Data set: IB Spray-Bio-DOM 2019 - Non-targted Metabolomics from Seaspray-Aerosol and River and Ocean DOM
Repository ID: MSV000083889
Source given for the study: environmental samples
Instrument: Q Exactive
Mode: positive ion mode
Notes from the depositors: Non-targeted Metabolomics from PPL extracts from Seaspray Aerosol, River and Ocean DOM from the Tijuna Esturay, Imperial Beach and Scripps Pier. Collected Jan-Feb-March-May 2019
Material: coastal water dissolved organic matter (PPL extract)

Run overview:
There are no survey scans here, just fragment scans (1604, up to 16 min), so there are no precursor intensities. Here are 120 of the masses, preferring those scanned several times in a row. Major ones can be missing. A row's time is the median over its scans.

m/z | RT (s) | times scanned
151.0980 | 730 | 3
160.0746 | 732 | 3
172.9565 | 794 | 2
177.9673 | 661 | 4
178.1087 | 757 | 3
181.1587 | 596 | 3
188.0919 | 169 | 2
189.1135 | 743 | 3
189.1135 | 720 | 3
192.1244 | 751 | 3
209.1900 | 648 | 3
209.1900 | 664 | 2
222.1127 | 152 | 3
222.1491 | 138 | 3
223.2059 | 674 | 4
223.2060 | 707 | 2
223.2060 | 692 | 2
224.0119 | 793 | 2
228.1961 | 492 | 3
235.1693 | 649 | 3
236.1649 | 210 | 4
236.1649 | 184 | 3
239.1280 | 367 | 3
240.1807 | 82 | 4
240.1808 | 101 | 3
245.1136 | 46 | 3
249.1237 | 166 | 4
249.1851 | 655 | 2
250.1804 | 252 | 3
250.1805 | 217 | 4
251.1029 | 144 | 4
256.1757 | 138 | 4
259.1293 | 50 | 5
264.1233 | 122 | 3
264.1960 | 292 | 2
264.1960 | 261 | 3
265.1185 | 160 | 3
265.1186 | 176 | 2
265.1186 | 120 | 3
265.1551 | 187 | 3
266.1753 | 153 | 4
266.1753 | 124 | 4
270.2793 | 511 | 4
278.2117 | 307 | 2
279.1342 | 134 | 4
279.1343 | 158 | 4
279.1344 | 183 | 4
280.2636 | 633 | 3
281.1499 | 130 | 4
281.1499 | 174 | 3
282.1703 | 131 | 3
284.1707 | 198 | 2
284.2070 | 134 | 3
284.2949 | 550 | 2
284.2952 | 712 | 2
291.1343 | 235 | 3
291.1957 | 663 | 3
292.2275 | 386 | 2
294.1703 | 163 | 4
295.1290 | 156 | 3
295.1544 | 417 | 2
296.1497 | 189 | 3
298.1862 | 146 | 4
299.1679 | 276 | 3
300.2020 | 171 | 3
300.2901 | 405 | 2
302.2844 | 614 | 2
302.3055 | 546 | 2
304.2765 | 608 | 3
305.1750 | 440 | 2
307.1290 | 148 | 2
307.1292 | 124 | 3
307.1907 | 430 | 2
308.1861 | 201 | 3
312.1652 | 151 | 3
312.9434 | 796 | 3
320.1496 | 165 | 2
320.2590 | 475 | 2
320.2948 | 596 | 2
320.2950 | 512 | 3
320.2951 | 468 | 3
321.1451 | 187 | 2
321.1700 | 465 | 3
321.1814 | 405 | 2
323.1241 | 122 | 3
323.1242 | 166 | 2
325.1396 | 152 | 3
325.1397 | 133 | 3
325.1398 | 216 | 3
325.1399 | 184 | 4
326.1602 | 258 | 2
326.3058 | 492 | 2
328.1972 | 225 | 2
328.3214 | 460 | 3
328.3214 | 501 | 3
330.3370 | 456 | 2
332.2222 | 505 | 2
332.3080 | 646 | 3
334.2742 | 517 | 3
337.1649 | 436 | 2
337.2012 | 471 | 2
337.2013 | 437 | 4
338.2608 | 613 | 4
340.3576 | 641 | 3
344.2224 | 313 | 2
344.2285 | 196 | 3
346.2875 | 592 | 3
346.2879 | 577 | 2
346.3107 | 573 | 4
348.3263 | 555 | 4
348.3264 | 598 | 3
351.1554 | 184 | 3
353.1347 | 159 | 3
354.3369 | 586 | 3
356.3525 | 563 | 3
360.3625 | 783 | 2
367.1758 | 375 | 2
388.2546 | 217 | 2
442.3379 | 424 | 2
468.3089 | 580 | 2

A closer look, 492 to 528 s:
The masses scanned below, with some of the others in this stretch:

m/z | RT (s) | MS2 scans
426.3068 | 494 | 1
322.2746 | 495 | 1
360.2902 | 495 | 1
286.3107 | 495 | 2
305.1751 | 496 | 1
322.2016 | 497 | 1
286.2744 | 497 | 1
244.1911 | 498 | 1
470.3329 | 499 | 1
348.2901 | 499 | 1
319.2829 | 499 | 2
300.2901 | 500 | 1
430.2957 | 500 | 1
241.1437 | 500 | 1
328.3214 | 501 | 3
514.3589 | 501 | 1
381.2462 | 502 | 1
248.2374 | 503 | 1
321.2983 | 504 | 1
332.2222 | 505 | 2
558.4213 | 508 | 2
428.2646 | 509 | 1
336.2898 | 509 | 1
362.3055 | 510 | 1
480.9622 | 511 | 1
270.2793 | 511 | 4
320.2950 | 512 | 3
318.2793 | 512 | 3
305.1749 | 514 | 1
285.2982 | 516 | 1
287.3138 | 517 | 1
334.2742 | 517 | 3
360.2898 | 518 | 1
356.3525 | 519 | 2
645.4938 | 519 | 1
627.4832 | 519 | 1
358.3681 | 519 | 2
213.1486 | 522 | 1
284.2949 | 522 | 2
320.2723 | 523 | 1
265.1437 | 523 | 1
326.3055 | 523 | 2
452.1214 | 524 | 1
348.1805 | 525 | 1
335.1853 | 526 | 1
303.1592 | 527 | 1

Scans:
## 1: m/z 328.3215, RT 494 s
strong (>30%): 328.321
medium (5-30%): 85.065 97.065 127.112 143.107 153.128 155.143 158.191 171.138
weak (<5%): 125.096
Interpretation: Tentative composition C20H42NO2+. Estimated probability 0.82.
Assigned peaks:
85.065 C5H9O+
97.065 C6H9O+
125.096 C8H13O+
127.112 C8H15O+
143.107 C8H15O2+
153.128 C10H17O+
155.143 C10H19O+
158.191 C10H24N+
171.138 C10H19O2+
328.321 C20H42NO2+ (precursor)

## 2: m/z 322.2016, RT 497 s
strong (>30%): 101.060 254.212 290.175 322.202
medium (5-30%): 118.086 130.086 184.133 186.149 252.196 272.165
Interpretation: The ion is C18H28NO4+. Estimated probability 0.98.
Assigned peaks:
101.060 C5H9O2+
118.086 C5H12NO2+
130.086 C6H12NO2+
184.133 C10H18NO2+
186.149 C10H20NO2+
252.196 C15H26NO2+
272.165 C17H22NO2+
290.175 C17H24NO3+
322.202 C18H28NO4+ (precursor)

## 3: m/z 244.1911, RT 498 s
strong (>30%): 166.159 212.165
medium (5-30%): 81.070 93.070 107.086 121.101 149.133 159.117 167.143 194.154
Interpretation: Ion C13H26NO3+, likely [M+H]+ of C13H25NO3; structure open. Estimated probability 1.00.
Assigned peaks:
81.070 C6H9+
93.070 C7H9+
107.086 C8H11+
121.101 C9H13+
149.133 C11H17+
159.117 C12H15+
166.159 C11H20N+
167.143 C11H19O+
194.154 C12H20NO+
212.165 C12H22NO2+

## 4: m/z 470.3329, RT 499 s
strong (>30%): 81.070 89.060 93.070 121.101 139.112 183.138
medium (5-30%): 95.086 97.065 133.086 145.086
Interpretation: Ion C22H48NO9+, likely [M+NH4]+ of C22H44O9; structure open. Estimated probability 0.96.
Assigned peaks:
81.070 C6H9+
89.060 C4H9O2+
93.070 C7H9+
95.086 C7H11+
97.065 C6H9O+
121.101 C9H13+
133.086 C6H13O3+
139.112 C9H15O+
145.086 C7H13O3+
183.138 C11H19O2+

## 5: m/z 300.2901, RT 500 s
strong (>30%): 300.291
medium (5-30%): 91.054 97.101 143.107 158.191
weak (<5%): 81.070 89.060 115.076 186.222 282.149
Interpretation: Ion C18H38NO2+, likely [M]+ of C18H38NO2; structure open. Estimated probability 0.74.
Assigned peaks:
81.070 C6H9+
91.054 C7H7+
97.101 C7H13+
115.076 C6H11O2+
143.107 C8H15O2+
158.191 C10H24N+
186.222 C12H28N+
300.291 C18H38NO2+ (precursor)
Chance of each structure for C18H38NO2 [M]+:
CCCCCCCC[N+](C)(C)CCCCCCCC(=O)O (in silico): 10%
none of these: 90%

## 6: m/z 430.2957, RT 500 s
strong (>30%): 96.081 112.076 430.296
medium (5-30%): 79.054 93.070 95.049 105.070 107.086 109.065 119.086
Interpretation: The ion is C26H40NO4+. Estimated probability 1.00.
Assigned peaks:
79.054 C6H7+
93.070 C7H9+
95.049 C6H7O+
96.081 C6H10N+
105.070 C8H9+
107.086 C8H11+
109.065 C7H9O+
112.076 C6H10NO+
119.086 C9H11+
430.296 C26H40NO4+ (precursor)

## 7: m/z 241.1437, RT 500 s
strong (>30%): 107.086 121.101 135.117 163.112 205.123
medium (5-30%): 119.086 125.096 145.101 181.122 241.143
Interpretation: Ion C13H21O4+, likely [M+H]+ of C13H20O4; structure open. Estimated probability 0.96.
Assigned peaks:
107.086 C8H11+
119.086 C9H11+
121.101 C9H13+
125.096 C8H13O+
135.117 C10H15+
145.101 C11H13+
163.112 C11H15O+
181.122 C11H17O2+
205.123 C13H17O2+
241.143 C13H21O4+ (precursor)

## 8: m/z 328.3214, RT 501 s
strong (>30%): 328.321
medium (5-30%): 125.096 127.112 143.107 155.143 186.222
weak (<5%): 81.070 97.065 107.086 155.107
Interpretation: The ion is C20H42NO2+. Estimated probability 0.99.
Assigned peaks:
81.070 C6H9+
97.065 C6H9O+
107.086 C8H11+
125.096 C8H13O+
127.112 C8H15O+
143.107 C8H15O2+
155.107 C9H15O2+
155.143 C10H19O+
186.222 C12H28N+
328.321 C20H42NO2+ (precursor)

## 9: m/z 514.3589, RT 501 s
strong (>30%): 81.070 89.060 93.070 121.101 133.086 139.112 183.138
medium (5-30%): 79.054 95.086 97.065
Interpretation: Ion C24H52NO10+, likely [M+NH4]+ of C24H48O10; structure open. Estimated probability 0.97.
Assigned peaks:
79.054 C6H7+
81.070 C6H9+
89.060 C4H9O2+
93.070 C7H9+
95.086 C7H11+
97.065 C6H9O+
121.101 C9H13+
133.086 C6H13O3+
139.112 C9H15O+
183.138 C11H19O2+
Chance of each structure for C24H48O10 [M+NH4]+:
COC(=O)CCCCCCCCOCCOCCOCCOCCOCCOCCOCCO (in silico): 10%
none of these: 90%

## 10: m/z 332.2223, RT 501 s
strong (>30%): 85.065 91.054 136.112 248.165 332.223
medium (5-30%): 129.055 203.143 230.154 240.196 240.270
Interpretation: The ion is C20H30NO3+. Estimated probability 1.00.
Assigned peaks:
85.065 C5H9O+
91.054 C7H7+
129.055 C6H9O3+
136.112 C9H14N+
203.143 C14H19O+
230.154 C15H20NO+
240.196 C14H26NO2+
248.165 C15H22NO2+
332.223 C20H30NO3+ (precursor)

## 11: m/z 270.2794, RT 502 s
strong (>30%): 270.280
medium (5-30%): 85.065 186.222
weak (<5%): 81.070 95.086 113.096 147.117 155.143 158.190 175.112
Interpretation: The ion is C17H36NO+. May be an in-source fragment. Estimated probability 0.99.
Assigned peaks:
81.070 C6H9+
85.065 C5H9O+
95.086 C7H11+
113.096 C7H13O+
155.143 C10H19O+
158.190 C10H24N+
186.222 C12H28N+
270.280 C17H36NO+ (precursor)

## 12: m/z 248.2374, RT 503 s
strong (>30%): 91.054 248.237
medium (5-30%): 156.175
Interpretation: Tentatively Benzyl-dimethyl-octylammonium, CCCCCCCC[N+](C)(C)Cc1ccccc1 (C17H30N, [M]+). Estimated probability 0.64.
Assigned peaks:
91.054 C7H7+
156.175 C10H22N+
248.237 C17H30N+ (precursor)
Chance of each structure for C17H30N [M]+:
Benzyl-dimethyl-octylammonium, CCCCCCCC[N+](C)(C)Cc1ccccc1: 64%
none of these: 36%

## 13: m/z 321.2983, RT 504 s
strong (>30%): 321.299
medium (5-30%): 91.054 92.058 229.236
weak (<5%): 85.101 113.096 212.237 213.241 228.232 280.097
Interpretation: The ion is C21H38NO+. The selected precursor is its M+1 isotope peak. Estimated probability 0.94.

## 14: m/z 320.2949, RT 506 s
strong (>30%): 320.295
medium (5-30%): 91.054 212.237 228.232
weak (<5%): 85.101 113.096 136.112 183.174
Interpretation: The ion is C21H38NO+. Estimated probability 1.00.
Assigned peaks:
85.101 C6H13+
91.054 C7H7+
113.096 C7H13O+
136.112 C9H14N+
183.174 C12H23O+
212.237 C14H30N+
228.232 C14H30NO+
320.295 C21H38NO+ (precursor)

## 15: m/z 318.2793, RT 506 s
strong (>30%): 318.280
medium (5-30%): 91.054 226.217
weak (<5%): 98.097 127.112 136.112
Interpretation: The ion is C21H36NO+. Estimated probability 1.00.
Assigned peaks:
91.054 C7H7+
98.097 C6H12N+
127.112 C8H15O+
136.112 C9H14N+
226.217 C14H28NO+
318.280 C21H36NO+ (precursor)

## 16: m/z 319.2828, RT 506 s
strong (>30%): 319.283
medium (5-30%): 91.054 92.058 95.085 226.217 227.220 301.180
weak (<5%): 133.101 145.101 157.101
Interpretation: Ion C21H36NO+, likely [M]+ of C21H36NO; structure open. The selected precursor is its M+1 isotope peak. Estimated probability 0.87.

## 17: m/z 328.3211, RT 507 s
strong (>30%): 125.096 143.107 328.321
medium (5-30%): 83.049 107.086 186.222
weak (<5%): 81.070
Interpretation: The ion is C20H42NO2+. Estimated probability 0.99.
Assigned peaks:
81.070 C6H9+
83.049 C5H7O+
107.086 C8H11+
125.096 C8H13O+
143.107 C8H15O2+
186.222 C12H28N+
328.321 C20H42NO2+ (precursor)

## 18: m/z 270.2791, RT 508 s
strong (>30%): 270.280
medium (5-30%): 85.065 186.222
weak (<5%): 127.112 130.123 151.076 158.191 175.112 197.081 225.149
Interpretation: The ion is C17H36NO+. May be an in-source fragment. Estimated probability 0.99.
Assigned peaks:
85.065 C5H9O+
127.112 C8H15O+
130.123 C7H16NO+
158.191 C10H24N+
186.222 C12H28N+
270.280 C17H36NO+ (precursor)

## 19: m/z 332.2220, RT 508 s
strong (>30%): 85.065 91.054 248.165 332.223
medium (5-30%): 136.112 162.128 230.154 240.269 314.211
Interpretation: The ion is C20H30NO3+. Estimated probability 1.00.
Assigned peaks:
85.065 C5H9O+
91.054 C7H7+
136.112 C9H14N+
162.128 C11H16N+
230.154 C15H20NO+
248.165 C15H22NO2+
314.211 C20H28NO2+
332.223 C20H30NO3+ (precursor)

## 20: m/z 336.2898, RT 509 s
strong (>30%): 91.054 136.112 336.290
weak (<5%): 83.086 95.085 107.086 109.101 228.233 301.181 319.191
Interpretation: The ion is C21H38NO2+. Estimated probability 0.99.
Assigned peaks:
83.086 C6H11+
91.054 C7H7+
95.085 C7H11+
107.086 C8H11+
109.101 C8H13+
136.112 C9H14N+
228.233 C14H30NO+
336.290 C21H38NO2+ (precursor)

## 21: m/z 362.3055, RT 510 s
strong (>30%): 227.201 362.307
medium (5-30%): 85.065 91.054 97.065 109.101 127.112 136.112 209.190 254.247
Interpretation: The ion is C23H40NO2+. Estimated probability 1.00.
Assigned peaks:
85.065 C5H9O+
91.054 C7H7+
97.065 C6H9O+
109.101 C8H13+
127.112 C8H15O+
136.112 C9H14N+
209.190 C14H25O+
227.201 C14H27O2+
254.247 C16H32NO+
362.307 C23H40NO2+ (precursor)

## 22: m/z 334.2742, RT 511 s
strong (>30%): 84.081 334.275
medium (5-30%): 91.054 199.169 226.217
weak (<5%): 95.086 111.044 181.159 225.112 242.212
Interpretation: Ion C21H36NO2+, likely [M]+ of C21H36NO2; structure open. Estimated probability 0.85.
Assigned peaks:
84.081 C5H10N+
91.054 C7H7+
95.086 C7H11+
111.044 C6H7O2+
181.159 C12H21O+
199.169 C12H23O2+
226.217 C14H28NO+
242.212 C14H28NO2+
334.275 C21H36NO2+ (precursor)

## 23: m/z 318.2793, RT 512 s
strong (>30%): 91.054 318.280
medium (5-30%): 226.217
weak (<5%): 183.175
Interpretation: The ion is C21H36NO+. Estimated probability 1.00.
Assigned peaks:
91.054 C7H7+
183.175 C12H23O+
226.217 C14H28NO+
318.280 C21H36NO+ (precursor)

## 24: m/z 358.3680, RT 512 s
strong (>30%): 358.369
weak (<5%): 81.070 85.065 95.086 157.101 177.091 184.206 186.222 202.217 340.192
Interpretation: Tentative composition C22H48NO2+. Estimated probability 0.85.
Assigned peaks:
81.070 C6H9+
85.065 C5H9O+
95.086 C7H11+
184.206 C12H26N+
186.222 C12H28N+
202.217 C12H28NO+
358.369 C22H48NO2+ (precursor)

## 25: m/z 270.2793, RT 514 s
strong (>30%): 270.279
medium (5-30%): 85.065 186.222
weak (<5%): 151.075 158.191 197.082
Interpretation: The ion is C17H36NO+. Estimated probability 0.99.
Assigned peaks:
85.065 C5H9O+
158.191 C10H24N+
186.222 C12H28N+
270.279 C17H36NO+ (precursor)

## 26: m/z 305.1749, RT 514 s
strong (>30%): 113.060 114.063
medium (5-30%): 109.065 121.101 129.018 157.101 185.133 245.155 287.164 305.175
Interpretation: The ion is C18H25O4+. Estimated probability 0.99.
Assigned peaks:
109.065 C7H9O+
113.060 C6H9O2+
121.101 C9H13+
129.018 C5H5O4+
157.101 C12H13+
185.133 C14H17+
287.164 C18H23O3+
305.175 C18H25O4+ (precursor)

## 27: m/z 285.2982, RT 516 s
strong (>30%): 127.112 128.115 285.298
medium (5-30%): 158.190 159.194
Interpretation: The ion is C18H38NO+. The selected precursor is its M+1 isotope peak. Estimated probability 0.97.

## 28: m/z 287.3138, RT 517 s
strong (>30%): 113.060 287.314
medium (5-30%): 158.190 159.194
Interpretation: No confident formula. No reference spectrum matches.

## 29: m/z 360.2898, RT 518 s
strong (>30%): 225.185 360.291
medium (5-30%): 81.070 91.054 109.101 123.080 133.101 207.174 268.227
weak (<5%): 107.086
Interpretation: The ion is C23H38NO2+. Estimated probability 0.99.
Assigned peaks:
81.070 C6H9+
91.054 C7H7+
107.086 C8H11+
109.101 C8H13+
123.080 C8H11O+
133.101 C10H13+
207.174 C14H23O+
225.185 C14H25O2+
268.227 C16H30NO2+
360.291 C23H38NO2+ (precursor)

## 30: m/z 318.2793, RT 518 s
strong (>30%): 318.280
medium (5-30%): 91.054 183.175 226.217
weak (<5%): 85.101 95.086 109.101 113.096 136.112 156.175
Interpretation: The ion is C21H36NO+. Estimated probability 1.00.
Assigned peaks:
85.101 C6H13+
91.054 C7H7+
95.086 C7H11+
109.101 C8H13+
113.096 C7H13O+
136.112 C9H14N+
156.175 C10H22N+
183.175 C12H23O+
226.217 C14H28NO+
318.280 C21H36NO+ (precursor)

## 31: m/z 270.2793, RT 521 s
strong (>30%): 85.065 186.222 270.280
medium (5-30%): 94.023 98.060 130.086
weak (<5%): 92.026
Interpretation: The ion is C17H36NO+. Estimated probability 0.99.
Assigned peaks:
85.065 C5H9O+
186.222 C12H28N+
270.280 C17H36NO+ (precursor)

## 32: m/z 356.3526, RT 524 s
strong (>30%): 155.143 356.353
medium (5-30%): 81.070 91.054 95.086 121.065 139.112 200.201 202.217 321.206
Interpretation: Tentative composition C22H46NO2+. Estimated probability 0.82.
Assigned peaks:
81.070 C6H9+
91.054 C7H7+
95.086 C7H11+
139.112 C9H15O+
155.143 C10H19O+
200.201 C12H26NO+
202.217 C12H28NO+
356.353 C22H46NO2+ (precursor)

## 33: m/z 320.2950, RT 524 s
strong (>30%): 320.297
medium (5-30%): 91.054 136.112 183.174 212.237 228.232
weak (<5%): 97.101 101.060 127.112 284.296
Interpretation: Ion C21H38NO+, likely [M]+ of C21H38NO; structure open. Estimated probability 0.70. Class: Benzene and substituted derivatives.
Assigned peaks:
91.054 C7H7+
97.101 C7H13+
127.112 C8H15O+
136.112 C9H14N+
183.174 C12H23O+
212.237 C14H30N+
228.232 C14H30NO+
320.297 C21H38NO+ (precursor)

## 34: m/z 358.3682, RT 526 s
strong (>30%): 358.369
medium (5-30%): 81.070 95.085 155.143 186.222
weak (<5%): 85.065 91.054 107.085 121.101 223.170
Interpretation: Tentative composition C22H48NO2+. Estimated probability 0.81.
Assigned peaks:
81.070 C6H9+
85.065 C5H9O+
95.085 C7H11+
107.085 C8H11+
121.101 C9H13+
155.143 C10H19O+
186.222 C12H28N+
358.369 C22H48NO2+ (precursor)

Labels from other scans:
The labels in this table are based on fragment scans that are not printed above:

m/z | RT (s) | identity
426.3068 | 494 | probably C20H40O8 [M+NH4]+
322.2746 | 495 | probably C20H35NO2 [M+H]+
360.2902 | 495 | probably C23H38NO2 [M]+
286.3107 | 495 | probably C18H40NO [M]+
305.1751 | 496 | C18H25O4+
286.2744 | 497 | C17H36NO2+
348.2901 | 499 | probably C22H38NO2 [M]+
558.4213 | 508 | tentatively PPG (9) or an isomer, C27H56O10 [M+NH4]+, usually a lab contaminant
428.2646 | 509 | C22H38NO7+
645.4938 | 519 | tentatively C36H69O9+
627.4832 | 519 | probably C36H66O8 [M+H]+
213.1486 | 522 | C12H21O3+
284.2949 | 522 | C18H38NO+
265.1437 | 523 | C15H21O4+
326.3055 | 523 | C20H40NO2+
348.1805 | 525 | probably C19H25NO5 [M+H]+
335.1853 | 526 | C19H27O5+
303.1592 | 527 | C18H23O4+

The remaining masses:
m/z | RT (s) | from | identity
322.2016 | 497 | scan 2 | C18H28NO4+
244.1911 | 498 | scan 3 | probably C13H25NO3 [M+H]+
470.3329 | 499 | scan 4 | probably C22H44O9 [M+NH4]+
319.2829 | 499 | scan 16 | perhaps an isotope peak of C21H36NO+
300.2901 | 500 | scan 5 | probably C18H38NO2 [M]+
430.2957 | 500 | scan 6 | C26H40NO4+
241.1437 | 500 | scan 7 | probably C13H20O4 [M+H]+
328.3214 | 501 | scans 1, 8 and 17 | tentatively C20H42NO2+
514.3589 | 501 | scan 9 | probably C24H48O10 [M+NH4]+
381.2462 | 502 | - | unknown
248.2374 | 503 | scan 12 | tentatively Benzyl-dimethyl-octylammonium, C17H30N [M]+, usually a lab contaminant
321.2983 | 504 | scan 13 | perhaps an isotope peak of C21H38NO+
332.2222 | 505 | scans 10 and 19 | C20H30NO3+
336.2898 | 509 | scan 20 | C21H38NO2+
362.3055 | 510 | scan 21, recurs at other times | C23H40NO2+ (perhaps background, or a peak's tail)
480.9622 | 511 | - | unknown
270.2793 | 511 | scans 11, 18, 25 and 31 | C17H36NO+
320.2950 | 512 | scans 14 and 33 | probably C21H38NO [M]+
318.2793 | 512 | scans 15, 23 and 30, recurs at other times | C21H36NO+ (perhaps background, or a peak's tail)
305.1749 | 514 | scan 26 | C18H25O4+
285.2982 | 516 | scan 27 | perhaps an isotope peak of C18H38NO+
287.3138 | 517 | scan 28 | unknown
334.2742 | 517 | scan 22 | probably C21H36NO2 [M]+
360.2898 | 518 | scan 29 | C23H38NO2+
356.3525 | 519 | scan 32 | tentatively C22H46NO2+
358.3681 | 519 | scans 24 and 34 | tentatively C22H48NO2+
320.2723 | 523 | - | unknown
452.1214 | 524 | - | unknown